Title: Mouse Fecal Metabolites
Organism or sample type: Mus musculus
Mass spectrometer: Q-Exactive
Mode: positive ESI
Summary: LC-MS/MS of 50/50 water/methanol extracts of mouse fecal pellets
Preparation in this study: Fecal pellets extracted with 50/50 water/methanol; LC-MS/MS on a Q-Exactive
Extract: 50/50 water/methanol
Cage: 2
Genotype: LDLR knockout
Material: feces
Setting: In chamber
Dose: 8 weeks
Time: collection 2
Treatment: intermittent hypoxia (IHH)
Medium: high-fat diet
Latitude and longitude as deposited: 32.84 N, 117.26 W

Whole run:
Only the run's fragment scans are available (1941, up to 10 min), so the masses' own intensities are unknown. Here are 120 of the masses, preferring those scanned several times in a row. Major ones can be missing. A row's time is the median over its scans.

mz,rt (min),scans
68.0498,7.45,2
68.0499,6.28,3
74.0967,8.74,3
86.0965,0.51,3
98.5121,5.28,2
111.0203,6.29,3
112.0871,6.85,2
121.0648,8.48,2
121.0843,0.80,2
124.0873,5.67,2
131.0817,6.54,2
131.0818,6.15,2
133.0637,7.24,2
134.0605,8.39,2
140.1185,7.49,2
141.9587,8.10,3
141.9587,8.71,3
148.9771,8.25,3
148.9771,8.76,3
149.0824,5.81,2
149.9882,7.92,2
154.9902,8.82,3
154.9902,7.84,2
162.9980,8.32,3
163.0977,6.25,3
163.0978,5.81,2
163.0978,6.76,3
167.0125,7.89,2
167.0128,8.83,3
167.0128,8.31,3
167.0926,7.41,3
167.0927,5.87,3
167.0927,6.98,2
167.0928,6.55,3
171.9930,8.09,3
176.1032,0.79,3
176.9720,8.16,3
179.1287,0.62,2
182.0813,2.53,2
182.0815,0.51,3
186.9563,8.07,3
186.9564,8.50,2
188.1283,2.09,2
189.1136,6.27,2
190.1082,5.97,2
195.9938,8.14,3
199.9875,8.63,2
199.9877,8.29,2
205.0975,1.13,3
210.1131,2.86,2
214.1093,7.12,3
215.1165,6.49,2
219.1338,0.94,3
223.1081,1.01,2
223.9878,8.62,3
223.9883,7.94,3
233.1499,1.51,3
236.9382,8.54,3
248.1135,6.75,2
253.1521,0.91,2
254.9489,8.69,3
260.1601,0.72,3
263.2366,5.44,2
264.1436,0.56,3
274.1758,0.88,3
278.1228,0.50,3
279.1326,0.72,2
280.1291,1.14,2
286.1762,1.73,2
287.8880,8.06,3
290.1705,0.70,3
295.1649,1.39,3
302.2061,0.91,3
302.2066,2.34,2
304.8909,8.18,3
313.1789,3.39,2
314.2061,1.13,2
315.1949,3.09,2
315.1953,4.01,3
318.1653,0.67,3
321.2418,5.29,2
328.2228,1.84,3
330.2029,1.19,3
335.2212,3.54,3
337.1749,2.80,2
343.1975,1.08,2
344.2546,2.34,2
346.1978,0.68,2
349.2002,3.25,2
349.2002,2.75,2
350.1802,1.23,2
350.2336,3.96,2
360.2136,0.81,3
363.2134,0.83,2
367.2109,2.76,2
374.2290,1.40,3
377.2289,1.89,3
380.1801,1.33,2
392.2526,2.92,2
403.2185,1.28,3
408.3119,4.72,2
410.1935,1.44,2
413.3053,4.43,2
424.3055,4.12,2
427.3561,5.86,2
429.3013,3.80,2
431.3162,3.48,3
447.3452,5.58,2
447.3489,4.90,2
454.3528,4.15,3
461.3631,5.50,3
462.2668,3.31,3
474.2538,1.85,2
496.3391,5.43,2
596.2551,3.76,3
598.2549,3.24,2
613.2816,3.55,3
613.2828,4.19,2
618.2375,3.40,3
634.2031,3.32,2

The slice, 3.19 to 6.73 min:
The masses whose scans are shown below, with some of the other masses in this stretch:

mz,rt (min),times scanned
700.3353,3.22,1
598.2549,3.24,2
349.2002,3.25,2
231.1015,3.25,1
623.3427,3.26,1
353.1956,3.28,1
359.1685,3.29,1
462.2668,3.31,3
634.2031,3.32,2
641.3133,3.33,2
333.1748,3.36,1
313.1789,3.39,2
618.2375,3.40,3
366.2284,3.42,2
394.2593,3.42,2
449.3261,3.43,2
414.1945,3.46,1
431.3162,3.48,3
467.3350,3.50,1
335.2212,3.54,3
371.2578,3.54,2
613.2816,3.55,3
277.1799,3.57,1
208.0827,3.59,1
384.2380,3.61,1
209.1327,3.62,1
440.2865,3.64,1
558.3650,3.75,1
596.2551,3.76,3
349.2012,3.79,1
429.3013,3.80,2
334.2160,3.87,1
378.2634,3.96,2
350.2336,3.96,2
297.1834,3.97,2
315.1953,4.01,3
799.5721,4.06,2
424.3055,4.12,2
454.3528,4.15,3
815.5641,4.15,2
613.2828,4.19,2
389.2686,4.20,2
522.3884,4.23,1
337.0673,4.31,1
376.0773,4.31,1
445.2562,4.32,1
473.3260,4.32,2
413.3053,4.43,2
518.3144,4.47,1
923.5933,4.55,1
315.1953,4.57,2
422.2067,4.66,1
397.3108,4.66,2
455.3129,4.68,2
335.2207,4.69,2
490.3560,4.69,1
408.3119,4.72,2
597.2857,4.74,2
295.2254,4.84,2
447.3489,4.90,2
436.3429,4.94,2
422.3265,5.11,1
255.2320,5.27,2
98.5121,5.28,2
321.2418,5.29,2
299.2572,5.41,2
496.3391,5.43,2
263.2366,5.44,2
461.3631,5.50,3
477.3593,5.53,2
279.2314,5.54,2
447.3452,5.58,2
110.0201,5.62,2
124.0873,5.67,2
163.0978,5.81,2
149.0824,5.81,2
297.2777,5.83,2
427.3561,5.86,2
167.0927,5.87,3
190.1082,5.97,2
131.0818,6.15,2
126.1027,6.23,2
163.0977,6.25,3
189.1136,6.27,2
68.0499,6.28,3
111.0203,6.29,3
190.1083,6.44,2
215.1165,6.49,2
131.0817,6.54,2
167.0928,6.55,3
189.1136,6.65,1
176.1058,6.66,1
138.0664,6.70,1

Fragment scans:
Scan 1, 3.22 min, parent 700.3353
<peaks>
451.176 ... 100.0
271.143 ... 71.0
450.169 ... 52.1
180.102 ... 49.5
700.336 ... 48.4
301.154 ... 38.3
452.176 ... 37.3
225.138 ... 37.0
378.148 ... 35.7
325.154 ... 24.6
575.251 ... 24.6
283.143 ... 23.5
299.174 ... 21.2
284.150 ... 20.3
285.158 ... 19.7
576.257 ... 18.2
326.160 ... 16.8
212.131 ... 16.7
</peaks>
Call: Unknown.

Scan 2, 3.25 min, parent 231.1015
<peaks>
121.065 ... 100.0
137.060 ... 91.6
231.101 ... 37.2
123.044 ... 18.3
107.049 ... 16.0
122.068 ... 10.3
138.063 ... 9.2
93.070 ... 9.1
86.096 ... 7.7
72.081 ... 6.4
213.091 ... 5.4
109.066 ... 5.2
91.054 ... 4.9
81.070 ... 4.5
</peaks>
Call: C14H14O3, [M+H]+: Dihydroresveratrol or an isomer (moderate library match). Oc1ccc(CCc2cc(O)cc(O)c2)cc1. Compound class: Phenylpropanoids and polyketides > Stilbenes.
Assigned peaks:
m/z 107.049 C7H7O+
m/z 121.065 C8H9O+
m/z 137.060 C8H9O2+ loss of C6H6O
m/z 213.091 C14H13O2+ loss of H2O
m/z 231.101 C14H15O3+ precursor

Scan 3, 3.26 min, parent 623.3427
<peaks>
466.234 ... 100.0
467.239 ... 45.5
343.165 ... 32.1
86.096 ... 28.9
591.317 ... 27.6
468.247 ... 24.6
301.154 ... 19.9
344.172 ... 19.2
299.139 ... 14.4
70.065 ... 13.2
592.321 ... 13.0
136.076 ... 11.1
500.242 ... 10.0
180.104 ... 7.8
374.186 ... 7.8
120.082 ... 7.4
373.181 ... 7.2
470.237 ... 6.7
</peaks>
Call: Ion formula probably C34H47N4O7+.
Assigned peaks:
m/z 70.065 C4H8N+
m/z 86.096 C5H12N+
m/z 136.076 C8H10NO+
m/z 299.139 C17H19N2O3+
m/z 301.154 C17H21N2O3+
m/z 343.165 C19H23N2O4+
m/z 344.172 C16H26NO7+
m/z 373.181 C25H25O3+
m/z 374.186 C23H24N3O2+
m/z 466.234 C26H32N3O5+
m/z 468.247 C26H34N3O5+
m/z 591.317 C33H43N4O6+ loss of CH4O

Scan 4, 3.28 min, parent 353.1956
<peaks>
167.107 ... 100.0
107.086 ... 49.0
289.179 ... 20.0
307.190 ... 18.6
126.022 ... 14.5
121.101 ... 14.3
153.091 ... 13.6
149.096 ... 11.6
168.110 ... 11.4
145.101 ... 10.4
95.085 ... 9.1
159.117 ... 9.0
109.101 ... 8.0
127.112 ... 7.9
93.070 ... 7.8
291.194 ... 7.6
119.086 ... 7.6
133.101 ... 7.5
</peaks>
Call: Ion C19H29O6+, likely [M+H]+ of C19H28O6; structure open.
Assigned peaks:
m/z 93.070 C7H9+
m/z 95.085 C7H11+
m/z 107.086 C8H11+
m/z 109.101 C8H13+
m/z 119.086 C9H11+
m/z 121.101 C9H13+
m/z 127.112 C8H15O+
m/z 133.101 C10H13+
m/z 145.101 C11H13+
m/z 149.096 C10H13O+
m/z 153.091 C9H13O2+
m/z 159.117 C12H15+
m/z 167.107 C10H15O2+
m/z 289.179 C18H25O3+ loss of CH2O2 + H2O
m/z 291.194 C18H27O3+ loss of CH2O3
m/z 307.190 C18H27O4+ loss of CH2O2

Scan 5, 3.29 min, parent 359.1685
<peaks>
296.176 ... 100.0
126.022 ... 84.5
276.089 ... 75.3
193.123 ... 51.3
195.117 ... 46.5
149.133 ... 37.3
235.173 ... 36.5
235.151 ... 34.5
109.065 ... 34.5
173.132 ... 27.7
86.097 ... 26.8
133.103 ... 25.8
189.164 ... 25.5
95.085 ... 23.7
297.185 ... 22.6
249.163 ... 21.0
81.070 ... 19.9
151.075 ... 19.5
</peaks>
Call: By mass alone: 173.132 C13H17+, 149.133 C11H17+, 95.085 C7H11+, 86.097 C5H12N+, 81.070 C6H9+. Often a marker: 86.097 (leucine or isoleucine immonium); isomers are possible.

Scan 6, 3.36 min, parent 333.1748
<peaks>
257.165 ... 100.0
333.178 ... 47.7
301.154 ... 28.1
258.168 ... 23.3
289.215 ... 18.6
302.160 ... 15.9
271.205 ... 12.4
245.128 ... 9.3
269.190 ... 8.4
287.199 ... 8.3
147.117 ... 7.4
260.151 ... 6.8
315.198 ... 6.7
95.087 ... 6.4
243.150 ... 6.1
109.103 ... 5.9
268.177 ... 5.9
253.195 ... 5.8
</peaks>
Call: By mass alone: 147.117 C11H15+.

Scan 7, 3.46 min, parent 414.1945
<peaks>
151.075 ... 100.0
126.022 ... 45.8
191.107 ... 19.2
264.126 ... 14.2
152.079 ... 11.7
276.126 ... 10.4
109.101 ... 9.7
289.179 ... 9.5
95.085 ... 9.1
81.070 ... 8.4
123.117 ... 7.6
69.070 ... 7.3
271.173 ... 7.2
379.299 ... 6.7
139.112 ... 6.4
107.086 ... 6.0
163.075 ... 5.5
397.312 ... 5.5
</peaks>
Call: Ion C20H32NO6S+, likely [M+H]+ of C20H31NO6S; structure open. Class: Benzopyrans.
Possible structures for C20H31NO6S [M+H]+ (probability):
19% Cc1c(O)cc2c(c1C)OC(C)(CCCC(C)C(=O)NCCS(=O)(=O)O)CC2 (in silico)
81% something else
Assigned peaks:
m/z 69.070 C5H9+
m/z 81.070 C6H9+
m/z 95.085 C7H11+
m/z 107.086 C8H11+
m/z 109.101 C8H13+
m/z 123.117 C9H15+
m/z 126.022 C2H8NO3S+
m/z 139.112 C9H15O+
m/z 151.075 C9H11O2+
m/z 163.075 C10H11O2+
m/z 191.107 C12H15O2+
m/z 264.126 C11H22NO4S+
m/z 271.173 C15H27O2S+
m/z 276.126 C12H22NO4S+
m/z 289.179 C18H25O3+

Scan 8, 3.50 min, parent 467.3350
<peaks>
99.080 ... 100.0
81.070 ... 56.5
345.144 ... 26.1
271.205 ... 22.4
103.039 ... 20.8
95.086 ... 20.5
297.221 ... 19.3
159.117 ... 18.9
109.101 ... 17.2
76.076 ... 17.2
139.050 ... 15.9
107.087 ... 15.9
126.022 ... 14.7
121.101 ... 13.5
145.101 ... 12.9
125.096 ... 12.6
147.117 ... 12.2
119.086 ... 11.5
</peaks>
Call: By mass alone: 159.117 C12H15+, 147.117 C11H15+, 145.101 C11H13+, 139.050 C6H7N2O2+, 121.101 C9H13+, 119.086 C9H11+, 109.101 C8H13+, 103.039 C4H7O3+, 95.086 C7H11+, 81.070 C6H9+, 76.076 C3H10NO+.

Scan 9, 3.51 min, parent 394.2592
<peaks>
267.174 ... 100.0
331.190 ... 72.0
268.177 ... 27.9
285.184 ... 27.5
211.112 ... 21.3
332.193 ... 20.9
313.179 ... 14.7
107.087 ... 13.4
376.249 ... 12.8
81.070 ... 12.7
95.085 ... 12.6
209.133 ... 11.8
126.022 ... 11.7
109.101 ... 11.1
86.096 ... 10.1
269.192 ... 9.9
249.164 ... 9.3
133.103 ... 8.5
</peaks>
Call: The ion is C22H36NO5+. Class: Prenol lipids.
Assigned peaks:
m/z 81.070 C6H9+
m/z 95.085 C7H11+
m/z 107.087 C8H11+
m/z 109.101 C8H13+
m/z 209.133 C16H17+
m/z 211.112 C15H15O+
m/z 249.164 C19H21+
m/z 267.174 C19H23O+
m/z 285.184 C19H25O2+
m/z 313.179 C20H25O3+
m/z 331.190 C20H27O4+
m/z 376.249 C22H34NO4+ loss of H2O

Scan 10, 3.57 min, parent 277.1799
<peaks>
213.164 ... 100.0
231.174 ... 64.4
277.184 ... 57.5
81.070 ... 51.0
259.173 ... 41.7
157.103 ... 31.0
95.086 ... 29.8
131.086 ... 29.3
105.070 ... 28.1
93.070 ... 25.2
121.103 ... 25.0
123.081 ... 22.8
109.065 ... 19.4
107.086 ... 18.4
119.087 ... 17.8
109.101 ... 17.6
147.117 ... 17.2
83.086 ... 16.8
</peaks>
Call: Level 3: related to the [M+H-H2O]+ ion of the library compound, C=C1CCC2C(C)(C(=O)O)CCCC2(C)C1CCC(=CCO)CO, with -C3H6 (-42.0470 Da). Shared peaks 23, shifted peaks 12. Ion formula C17H25O3+. Treat the relationship as a lead only.
Assigned peaks:
m/z 81.070 C6H9+
m/z 93.070 C7H9+
m/z 95.086 C7H11+
m/z 105.070 C8H9+
m/z 107.086 C8H11+
m/z 109.065 C7H9O+
m/z 109.101 C8H13+
m/z 123.081 C8H11O+
m/z 131.086 C10H11+
m/z 147.117 C11H15+
m/z 213.164 C16H21+ loss of CH2O2 + H2O
m/z 231.174 C16H23O+ loss of CH2O2

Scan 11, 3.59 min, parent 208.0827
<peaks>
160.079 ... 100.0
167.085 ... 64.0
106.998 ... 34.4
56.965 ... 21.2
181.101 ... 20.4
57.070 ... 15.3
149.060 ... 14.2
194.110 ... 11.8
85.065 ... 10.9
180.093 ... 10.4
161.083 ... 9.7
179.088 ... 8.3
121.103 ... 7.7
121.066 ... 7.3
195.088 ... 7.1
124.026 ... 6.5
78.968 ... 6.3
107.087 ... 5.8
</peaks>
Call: Ion formula probably C8H18NOS2+. The call may need more than this one scan.
Assigned peaks:
m/z 57.070 C4H9+
m/z 78.968 CH3S2+
m/z 85.065 C5H9O+
m/z 106.998 C3H7S2+
m/z 107.087 C8H11+
m/z 160.079 C7H14NOS+ loss of CH4S

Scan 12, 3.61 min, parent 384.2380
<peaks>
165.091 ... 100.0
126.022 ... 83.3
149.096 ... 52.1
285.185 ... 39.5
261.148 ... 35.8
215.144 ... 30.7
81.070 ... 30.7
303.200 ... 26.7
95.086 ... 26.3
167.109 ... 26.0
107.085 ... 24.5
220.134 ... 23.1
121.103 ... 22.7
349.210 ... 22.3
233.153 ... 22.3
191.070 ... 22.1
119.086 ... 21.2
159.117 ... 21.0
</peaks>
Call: The ion is C20H34NO6+.
Assigned peaks:
m/z 81.070 C6H9+
m/z 95.086 C7H11+
m/z 107.085 C8H11+
m/z 119.086 C9H11+
m/z 149.096 C10H13O+
m/z 159.117 C12H15+
m/z 165.091 C10H13O2+
m/z 191.070 C11H11O3+
m/z 220.134 C13H18NO2+
m/z 233.153 C15H21O2+
m/z 285.185 C19H25O2+

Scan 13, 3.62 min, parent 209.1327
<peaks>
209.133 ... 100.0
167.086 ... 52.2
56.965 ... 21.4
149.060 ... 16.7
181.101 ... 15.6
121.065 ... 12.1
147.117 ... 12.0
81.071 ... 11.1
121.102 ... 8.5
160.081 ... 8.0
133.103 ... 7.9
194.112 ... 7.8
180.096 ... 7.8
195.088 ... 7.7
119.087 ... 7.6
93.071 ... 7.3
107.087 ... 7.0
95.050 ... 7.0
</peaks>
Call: Ion formula probably C16H17+. The call may need more than this one scan.

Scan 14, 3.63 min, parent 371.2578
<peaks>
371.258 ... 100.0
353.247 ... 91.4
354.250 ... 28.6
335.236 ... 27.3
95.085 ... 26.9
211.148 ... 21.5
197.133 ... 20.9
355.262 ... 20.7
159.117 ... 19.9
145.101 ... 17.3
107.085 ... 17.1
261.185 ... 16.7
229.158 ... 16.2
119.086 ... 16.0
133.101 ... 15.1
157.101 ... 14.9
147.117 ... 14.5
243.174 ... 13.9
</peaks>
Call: The ion is C24H35O3+. Class: Steroids and steroid derivatives. May be an in-source fragment.
Assigned peaks:
m/z 95.085 C7H11+
m/z 107.085 C8H11+
m/z 119.086 C9H11+
m/z 133.101 C10H13+
m/z 145.101 C11H13+
m/z 147.117 C11H15+
m/z 157.101 C12H13+
m/z 159.117 C12H15+
m/z 197.133 C15H17+
m/z 211.148 C16H19+
m/z 229.158 C16H21O+
m/z 243.174 C17H23O+
m/z 261.185 C17H25O2+
m/z 335.236 C24H31O+ loss of 2 H2O
m/z 353.247 C24H33O2+ loss of H2O
m/z 371.258 C24H35O3+ precursor

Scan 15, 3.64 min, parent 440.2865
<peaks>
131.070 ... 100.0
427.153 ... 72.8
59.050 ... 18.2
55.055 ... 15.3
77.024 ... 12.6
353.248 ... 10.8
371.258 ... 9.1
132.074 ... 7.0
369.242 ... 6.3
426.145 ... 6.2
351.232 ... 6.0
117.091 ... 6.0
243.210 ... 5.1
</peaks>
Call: Ion formula probably C20H42NO9+.
Assigned peaks:
m/z 55.055 C4H7+
m/z 59.050 C3H7O+
m/z 77.024 C2H5O3+
m/z 117.091 C6H13O2+
m/z 131.070 C6H11O3+
m/z 243.210 C18H27+

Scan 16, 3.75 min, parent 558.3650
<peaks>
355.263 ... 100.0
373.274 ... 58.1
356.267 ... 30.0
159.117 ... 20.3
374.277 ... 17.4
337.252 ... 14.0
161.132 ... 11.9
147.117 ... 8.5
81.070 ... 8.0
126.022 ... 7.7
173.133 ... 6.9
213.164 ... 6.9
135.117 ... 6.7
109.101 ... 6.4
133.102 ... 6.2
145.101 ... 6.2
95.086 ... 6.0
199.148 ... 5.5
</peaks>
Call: Ion C29H52NO9+, likely [M+NH4]+ of C29H48O9; structure open. Some main peaks are unassigned, so the spectrum may be mixed.

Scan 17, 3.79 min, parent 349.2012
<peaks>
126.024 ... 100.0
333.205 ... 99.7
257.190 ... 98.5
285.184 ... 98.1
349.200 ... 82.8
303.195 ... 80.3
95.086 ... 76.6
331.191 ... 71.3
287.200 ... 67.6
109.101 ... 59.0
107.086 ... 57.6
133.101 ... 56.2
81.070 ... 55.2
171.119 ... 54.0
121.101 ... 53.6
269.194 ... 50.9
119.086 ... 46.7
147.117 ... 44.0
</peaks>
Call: Ion C20H29O5+, likely [M+H]+ of C20H28O5; structure open.
Assigned peaks:
m/z 81.070 C6H9+
m/z 95.086 C7H11+
m/z 107.086 C8H11+
m/z 109.101 C8H13+
m/z 119.086 C9H11+
m/z 121.101 C9H13+
m/z 133.101 C10H13+
m/z 147.117 C11H15+
m/z 257.190 C18H25O+ loss of C2H4O4
m/z 285.184 C19H25O2+ loss of CH2O2 + H2O
m/z 287.200 C19H27O2+ loss of CH2O3
m/z 303.195 C19H27O3+ loss of CH2O2
m/z 331.191 C20H27O4+ loss of H2O
m/z 349.200 C20H29O5+ precursor

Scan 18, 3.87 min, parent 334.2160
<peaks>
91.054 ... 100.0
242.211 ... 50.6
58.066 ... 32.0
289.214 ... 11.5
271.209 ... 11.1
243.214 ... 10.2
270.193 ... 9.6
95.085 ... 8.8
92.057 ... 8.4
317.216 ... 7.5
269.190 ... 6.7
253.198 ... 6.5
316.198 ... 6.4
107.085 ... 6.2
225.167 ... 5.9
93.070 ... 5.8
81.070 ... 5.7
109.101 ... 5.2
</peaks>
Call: By mass alone: 109.101 C8H13+, 107.085 C8H11+, 95.085 C7H11+, 93.070 C7H9+, 91.054 C7H7+, 81.070 C6H9+, 58.066 C3H8N+. Often a marker: 91.054 (benzyl or tropylium); isomers are possible. Formula candidates: C15H32N3O3S+ 0.16.

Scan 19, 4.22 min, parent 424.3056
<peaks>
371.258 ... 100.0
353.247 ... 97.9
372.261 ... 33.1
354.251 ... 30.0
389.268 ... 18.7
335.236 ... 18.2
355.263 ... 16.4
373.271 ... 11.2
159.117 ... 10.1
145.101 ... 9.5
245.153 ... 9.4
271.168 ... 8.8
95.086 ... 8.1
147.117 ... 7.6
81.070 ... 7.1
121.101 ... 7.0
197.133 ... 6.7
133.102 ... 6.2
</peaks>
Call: Likely 3-Dehydrocholic acid, CC(CCC(=O)O)C1CCC2C3C(O)CC4CC(=O)CCC4(C)C3CC(O)C12C or a close isomer (C24H38O5, [M+NH4]+). Class: Steroids and steroid derivatives.
Possible structures for C24H38O5 [M+NH4]+ (probability):
38% 3-Dehydrocholic acid, CC(CCC(=O)O)C1CCC2C3C(O)CC4CC(=O)CCC4(C)C3CC(O)C12C
62% something else
Assigned peaks:
m/z 81.070 C6H9+
m/z 95.086 C7H11+
m/z 121.101 C9H13+
m/z 133.102 C10H13+
m/z 145.101 C11H13+
m/z 147.117 C11H15+
m/z 159.117 C12H15+
m/z 197.133 C15H17+
m/z 335.236 C24H31O+
m/z 353.247 C24H33O2+
m/z 371.258 C24H35O3+ loss of 2 H2O + NH3
m/z 389.268 C24H37O4+ loss of H2O + NH3

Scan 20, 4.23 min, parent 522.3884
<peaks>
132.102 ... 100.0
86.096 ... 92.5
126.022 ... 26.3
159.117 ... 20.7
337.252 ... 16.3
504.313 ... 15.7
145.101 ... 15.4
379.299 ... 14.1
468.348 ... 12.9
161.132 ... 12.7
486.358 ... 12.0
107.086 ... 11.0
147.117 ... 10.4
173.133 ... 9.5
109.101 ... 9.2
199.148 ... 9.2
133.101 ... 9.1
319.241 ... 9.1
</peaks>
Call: By mass alone: 173.133 C13H17+, 161.132 C12H17+, 159.117 C12H15+, 147.117 C11H15+, 145.101 C11H13+, 133.101 C10H13+, 109.101 C8H13+, 107.086 C8H11+, 86.096 C5H12N+. Often a marker: 86.096 (leucine or isoleucine immonium); isomers are possible. Formula candidates: C27H57NO6P+ 0.21.

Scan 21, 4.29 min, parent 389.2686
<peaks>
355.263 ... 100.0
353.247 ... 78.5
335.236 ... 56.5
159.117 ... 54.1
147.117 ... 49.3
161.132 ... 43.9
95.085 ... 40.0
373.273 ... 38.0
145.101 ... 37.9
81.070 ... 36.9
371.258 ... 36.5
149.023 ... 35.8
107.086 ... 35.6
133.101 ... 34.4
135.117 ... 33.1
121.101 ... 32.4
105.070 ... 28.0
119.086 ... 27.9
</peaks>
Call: Appears at about the same time as scan 19, and together they fit one molecule, C24H38O5, as [M+NH4]+ there and [M+H-H2O]+ here. So this ion is probably C24H37O4+.
Assigned peaks:
m/z 81.070 C6H9+
m/z 95.085 C7H11+
m/z 105.070 C8H9+
m/z 107.086 C8H11+
m/z 119.086 C9H11+
m/z 121.101 C9H13+
m/z 133.101 C10H13+
m/z 135.117 C10H15+
m/z 145.101 C11H13+
m/z 147.117 C11H15+
m/z 149.023 C8H5O3+
m/z 159.117 C12H15+
m/z 161.132 C12H17+
m/z 335.236 C24H31O+ loss of 3 H2O
m/z 353.247 C24H33O2+ loss of 2 H2O
m/z 371.258 C24H35O3+ loss of H2O

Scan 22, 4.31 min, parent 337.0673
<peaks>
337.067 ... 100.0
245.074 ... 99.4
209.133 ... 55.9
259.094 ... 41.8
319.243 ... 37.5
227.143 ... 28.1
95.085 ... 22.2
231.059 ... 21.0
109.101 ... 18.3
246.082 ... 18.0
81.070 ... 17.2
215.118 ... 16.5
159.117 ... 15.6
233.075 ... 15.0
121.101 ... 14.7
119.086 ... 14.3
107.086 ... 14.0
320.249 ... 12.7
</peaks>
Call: By mass alone: 121.101 C9H13+, 119.086 C9H11+, 109.101 C8H13+, 107.086 C8H11+, 95.085 C7H11+, 81.070 C6H9+.

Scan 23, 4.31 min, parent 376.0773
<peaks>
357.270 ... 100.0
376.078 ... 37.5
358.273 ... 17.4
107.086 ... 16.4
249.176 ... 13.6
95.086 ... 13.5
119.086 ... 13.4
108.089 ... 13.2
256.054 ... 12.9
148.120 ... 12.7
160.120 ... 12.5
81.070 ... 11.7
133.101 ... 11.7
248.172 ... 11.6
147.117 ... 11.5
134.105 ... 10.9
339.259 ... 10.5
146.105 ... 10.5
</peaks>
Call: By mass alone: 147.117 C11H15+, 133.101 C10H13+, 119.086 C9H11+, 107.086 C8H11+, 95.086 C7H11+, 81.070 C6H9+.

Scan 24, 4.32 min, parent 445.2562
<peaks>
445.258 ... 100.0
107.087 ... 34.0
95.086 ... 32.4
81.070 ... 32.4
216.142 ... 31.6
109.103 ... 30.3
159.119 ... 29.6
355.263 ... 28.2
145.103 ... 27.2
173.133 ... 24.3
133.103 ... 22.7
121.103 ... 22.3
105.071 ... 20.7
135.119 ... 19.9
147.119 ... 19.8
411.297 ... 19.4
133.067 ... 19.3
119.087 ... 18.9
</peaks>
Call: The ion is C24H38NaO6+. This ion alone may not settle the call.

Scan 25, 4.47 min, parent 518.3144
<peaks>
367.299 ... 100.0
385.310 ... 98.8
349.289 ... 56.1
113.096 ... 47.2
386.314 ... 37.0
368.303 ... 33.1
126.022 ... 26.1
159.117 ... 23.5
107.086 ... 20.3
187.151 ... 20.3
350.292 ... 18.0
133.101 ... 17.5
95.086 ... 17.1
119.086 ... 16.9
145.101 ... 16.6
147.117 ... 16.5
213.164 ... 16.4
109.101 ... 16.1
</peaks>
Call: The ion is C26H48NO7S+. Class: Steroids and steroid derivatives.
Assigned peaks:
m/z 95.086 C7H11+
m/z 107.086 C8H11+
m/z 109.101 C8H13+
m/z 113.096 C7H13O+
m/z 119.086 C9H11+
m/z 133.101 C10H13+
m/z 145.101 C11H13+
m/z 147.117 C11H15+
m/z 159.117 C12H15+
m/z 187.151 C11H23S+
m/z 213.164 C16H21+

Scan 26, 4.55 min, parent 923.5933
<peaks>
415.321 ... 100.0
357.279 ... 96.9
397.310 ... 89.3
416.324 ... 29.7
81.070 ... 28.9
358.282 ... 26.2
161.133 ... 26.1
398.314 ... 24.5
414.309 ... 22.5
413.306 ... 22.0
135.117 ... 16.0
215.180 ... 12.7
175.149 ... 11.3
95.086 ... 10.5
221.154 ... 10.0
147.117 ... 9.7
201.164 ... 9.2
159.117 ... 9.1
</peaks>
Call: By mass alone: 161.133 C12H17+, 159.117 C12H15+, 147.117 C11H15+, 135.117 C10H15+, 95.086 C7H11+, 81.070 C6H9+.

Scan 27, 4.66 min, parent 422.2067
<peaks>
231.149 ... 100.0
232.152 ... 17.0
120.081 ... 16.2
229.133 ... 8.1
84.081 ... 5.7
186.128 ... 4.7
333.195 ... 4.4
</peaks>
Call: Ion formula probably C24H28N3O4+.
Assigned peaks:
m/z 84.081 C5H10N+
m/z 120.081 C8H10N+
m/z 186.128 C13H16N+
m/z 229.133 C14H17N2O+
m/z 231.149 C14H19N2O+
m/z 333.195 C22H25N2O+ loss of C2H3NO3

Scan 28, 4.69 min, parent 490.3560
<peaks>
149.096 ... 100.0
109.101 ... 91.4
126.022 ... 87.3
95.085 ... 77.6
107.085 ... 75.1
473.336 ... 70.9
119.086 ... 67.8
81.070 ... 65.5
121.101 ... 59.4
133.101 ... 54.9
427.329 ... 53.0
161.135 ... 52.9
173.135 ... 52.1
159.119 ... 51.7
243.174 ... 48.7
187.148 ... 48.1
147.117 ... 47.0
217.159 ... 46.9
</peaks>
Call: By mass alone: 147.117 C11H15+, 133.101 C10H13+, 121.101 C9H13+, 119.086 C9H11+, 109.101 C8H13+, 107.085 C8H11+, 95.085 C7H11+, 81.070 C6H9+.

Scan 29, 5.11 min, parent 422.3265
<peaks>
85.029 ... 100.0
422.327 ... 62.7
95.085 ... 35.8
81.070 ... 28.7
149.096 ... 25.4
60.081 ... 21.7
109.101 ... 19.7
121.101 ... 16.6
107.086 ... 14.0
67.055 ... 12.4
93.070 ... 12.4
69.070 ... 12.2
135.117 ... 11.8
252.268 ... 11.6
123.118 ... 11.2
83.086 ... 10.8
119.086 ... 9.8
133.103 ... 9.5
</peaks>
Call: The ion is C25H44NO4+. Class: Fatty Acyls.
Assigned peaks:
m/z 60.081 C3H10N+
m/z 67.055 C5H7+
m/z 69.070 C5H9+
m/z 81.070 C6H9+
m/z 83.086 C6H11+
m/z 85.029 C4H5O2+
m/z 93.070 C7H9+
m/z 95.085 C7H11+
m/z 107.086 C8H11+
m/z 109.101 C8H13+
m/z 119.086 C9H11+
m/z 121.101 C9H13+
m/z 135.117 C10H15+
m/z 149.096 C10H13O+
m/z 252.268 C17H34N+
m/z 422.327 C25H44NO4+ precursor

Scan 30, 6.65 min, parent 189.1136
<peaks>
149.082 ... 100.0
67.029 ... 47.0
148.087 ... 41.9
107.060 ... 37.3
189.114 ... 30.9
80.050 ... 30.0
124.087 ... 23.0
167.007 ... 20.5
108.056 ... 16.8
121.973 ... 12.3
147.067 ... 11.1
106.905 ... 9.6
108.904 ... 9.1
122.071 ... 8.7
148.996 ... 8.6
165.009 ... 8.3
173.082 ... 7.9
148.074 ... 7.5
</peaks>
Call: Ion formula probably C10H13N4+.
Assigned peaks:
m/z 67.029 C3H3N2+
m/z 80.050 C5H6N+
m/z 107.060 C6H7N2+ loss of C4H6N2
m/z 108.056 C5H6N3+ loss of C5H7N
m/z 122.071 C6H8N3+ loss of C4H5N
m/z 124.087 C6H10N3+ loss of C4H3N
m/z 147.067 C7H7N4+ loss of C3H6
m/z 148.087 C8H10N3+ loss of C2H3N
m/z 149.082 C7H9N4+ loss of C3H4
m/z 173.082 C9H9N4+ loss of CH4
m/z 189.114 C10H13N4+ precursor

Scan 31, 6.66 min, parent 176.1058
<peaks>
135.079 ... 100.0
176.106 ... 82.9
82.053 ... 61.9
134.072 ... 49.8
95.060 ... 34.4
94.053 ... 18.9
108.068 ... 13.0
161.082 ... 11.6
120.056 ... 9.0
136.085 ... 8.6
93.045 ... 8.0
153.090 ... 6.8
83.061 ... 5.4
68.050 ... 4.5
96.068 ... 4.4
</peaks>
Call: Ion formula probably C11H14NO+. The call may need more than this one scan.

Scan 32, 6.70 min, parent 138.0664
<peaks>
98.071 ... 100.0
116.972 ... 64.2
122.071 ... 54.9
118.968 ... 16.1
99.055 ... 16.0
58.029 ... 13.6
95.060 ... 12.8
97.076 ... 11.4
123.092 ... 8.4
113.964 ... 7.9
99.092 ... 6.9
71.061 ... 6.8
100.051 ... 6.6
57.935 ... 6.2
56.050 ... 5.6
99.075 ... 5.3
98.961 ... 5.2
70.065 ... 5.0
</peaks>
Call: Ion formula probably C6H8N3O+. This scan alone may not settle the call.

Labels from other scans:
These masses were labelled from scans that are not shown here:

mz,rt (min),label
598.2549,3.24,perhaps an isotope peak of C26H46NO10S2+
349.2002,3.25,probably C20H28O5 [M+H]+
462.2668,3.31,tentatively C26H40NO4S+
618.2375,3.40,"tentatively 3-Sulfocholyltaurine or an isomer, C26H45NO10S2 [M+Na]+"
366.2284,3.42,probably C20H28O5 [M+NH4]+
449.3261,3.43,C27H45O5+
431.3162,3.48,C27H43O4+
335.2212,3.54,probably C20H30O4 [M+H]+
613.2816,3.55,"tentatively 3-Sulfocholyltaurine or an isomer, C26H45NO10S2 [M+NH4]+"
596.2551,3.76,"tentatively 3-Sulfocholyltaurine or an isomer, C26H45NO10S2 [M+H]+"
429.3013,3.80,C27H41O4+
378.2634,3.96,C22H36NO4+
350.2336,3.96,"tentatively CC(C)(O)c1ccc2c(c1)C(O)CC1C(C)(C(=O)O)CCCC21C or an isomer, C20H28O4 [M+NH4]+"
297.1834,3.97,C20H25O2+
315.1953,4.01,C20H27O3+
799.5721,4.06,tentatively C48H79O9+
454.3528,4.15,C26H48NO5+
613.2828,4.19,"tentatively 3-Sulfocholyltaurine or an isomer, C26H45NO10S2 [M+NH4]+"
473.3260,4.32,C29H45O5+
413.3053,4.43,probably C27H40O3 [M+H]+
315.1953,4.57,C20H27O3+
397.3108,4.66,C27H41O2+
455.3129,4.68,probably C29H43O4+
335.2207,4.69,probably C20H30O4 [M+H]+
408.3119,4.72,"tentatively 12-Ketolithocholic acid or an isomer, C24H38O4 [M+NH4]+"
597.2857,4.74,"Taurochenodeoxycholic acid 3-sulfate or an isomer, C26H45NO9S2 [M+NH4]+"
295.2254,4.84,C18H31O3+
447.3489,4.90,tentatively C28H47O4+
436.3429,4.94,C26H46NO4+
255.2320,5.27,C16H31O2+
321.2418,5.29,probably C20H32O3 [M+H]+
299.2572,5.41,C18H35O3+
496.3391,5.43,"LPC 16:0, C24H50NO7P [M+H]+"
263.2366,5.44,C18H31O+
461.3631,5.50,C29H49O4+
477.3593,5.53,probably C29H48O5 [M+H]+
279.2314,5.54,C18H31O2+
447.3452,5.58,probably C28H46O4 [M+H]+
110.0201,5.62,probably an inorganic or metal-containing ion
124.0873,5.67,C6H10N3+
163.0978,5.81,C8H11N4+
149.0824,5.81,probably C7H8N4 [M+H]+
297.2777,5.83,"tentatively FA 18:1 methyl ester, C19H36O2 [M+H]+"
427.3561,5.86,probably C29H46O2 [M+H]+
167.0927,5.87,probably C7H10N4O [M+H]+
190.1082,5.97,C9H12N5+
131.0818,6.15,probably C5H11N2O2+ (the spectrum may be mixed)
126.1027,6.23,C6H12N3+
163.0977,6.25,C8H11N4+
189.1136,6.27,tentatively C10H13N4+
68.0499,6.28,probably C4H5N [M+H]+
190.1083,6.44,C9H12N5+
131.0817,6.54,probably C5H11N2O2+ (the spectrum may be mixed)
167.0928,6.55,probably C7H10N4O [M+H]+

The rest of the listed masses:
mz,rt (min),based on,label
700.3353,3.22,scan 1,unknown
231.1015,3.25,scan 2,"tentatively Dihydroresveratrol or an isomer, C14H14O3 [M+H]+"
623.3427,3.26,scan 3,tentatively C34H47N4O7+
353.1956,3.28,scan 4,probably C19H28O6 [M+H]+
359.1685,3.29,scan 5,unknown
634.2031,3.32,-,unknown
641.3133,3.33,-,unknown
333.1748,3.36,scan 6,unknown
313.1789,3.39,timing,probably [M+H-2H2O]+ of the molecule that gives 366.2284 (C20H28O5)
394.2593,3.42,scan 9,C22H36NO5+
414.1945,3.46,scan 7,probably C20H31NO6S [M+H]+
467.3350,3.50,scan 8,unknown
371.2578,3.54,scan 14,C24H35O3+
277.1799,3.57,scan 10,C17H25O3+
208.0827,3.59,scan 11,tentatively C8H18NOS2+
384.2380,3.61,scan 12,C20H34NO6+
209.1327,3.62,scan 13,tentatively C16H17+
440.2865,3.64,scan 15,tentatively C20H42NO9+
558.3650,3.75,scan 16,probably C29H48O9 [M+NH4]+ (the spectrum may be mixed)
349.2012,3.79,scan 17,probably C20H28O5 [M+H]+
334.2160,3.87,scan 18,unknown
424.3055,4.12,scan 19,"likely 3-Dehydrocholic acid or an isomer, C24H38O5 [M+NH4]+"
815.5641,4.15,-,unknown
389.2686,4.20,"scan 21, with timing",probably [M+H-H2O]+ of the molecule that gives 424.3055 (likely 3-Dehydrocholic acid or an isomer)
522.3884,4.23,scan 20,unknown
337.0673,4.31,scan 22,unknown
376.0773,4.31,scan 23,unknown
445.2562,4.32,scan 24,probably C24H38NaO6+
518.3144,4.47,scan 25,C26H48NO7S+
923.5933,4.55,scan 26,unknown
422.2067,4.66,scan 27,tentatively C24H28N3O4+
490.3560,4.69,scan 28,unknown
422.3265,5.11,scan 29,C25H44NO4+
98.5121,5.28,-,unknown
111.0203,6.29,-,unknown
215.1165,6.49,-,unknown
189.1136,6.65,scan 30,tentatively C10H13N4+
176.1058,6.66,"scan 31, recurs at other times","tentatively C11H14NO+ (perhaps background, or a peak's tail)"
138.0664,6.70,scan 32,tentatively C6H8N3O+

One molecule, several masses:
- At 3.42 min, 2 masses probably come from one molecule, C20H28O5: 366.2284 [M+NH4]+ and 313.1789 [M+H-2H2O]+.
- At 4.12 min, 2 masses probably come from one molecule, likely 3-Dehydrocholic acid or an isomer (C24H38O5): 424.3055 [M+NH4]+ and 389.2686 [M+H-H2O]+.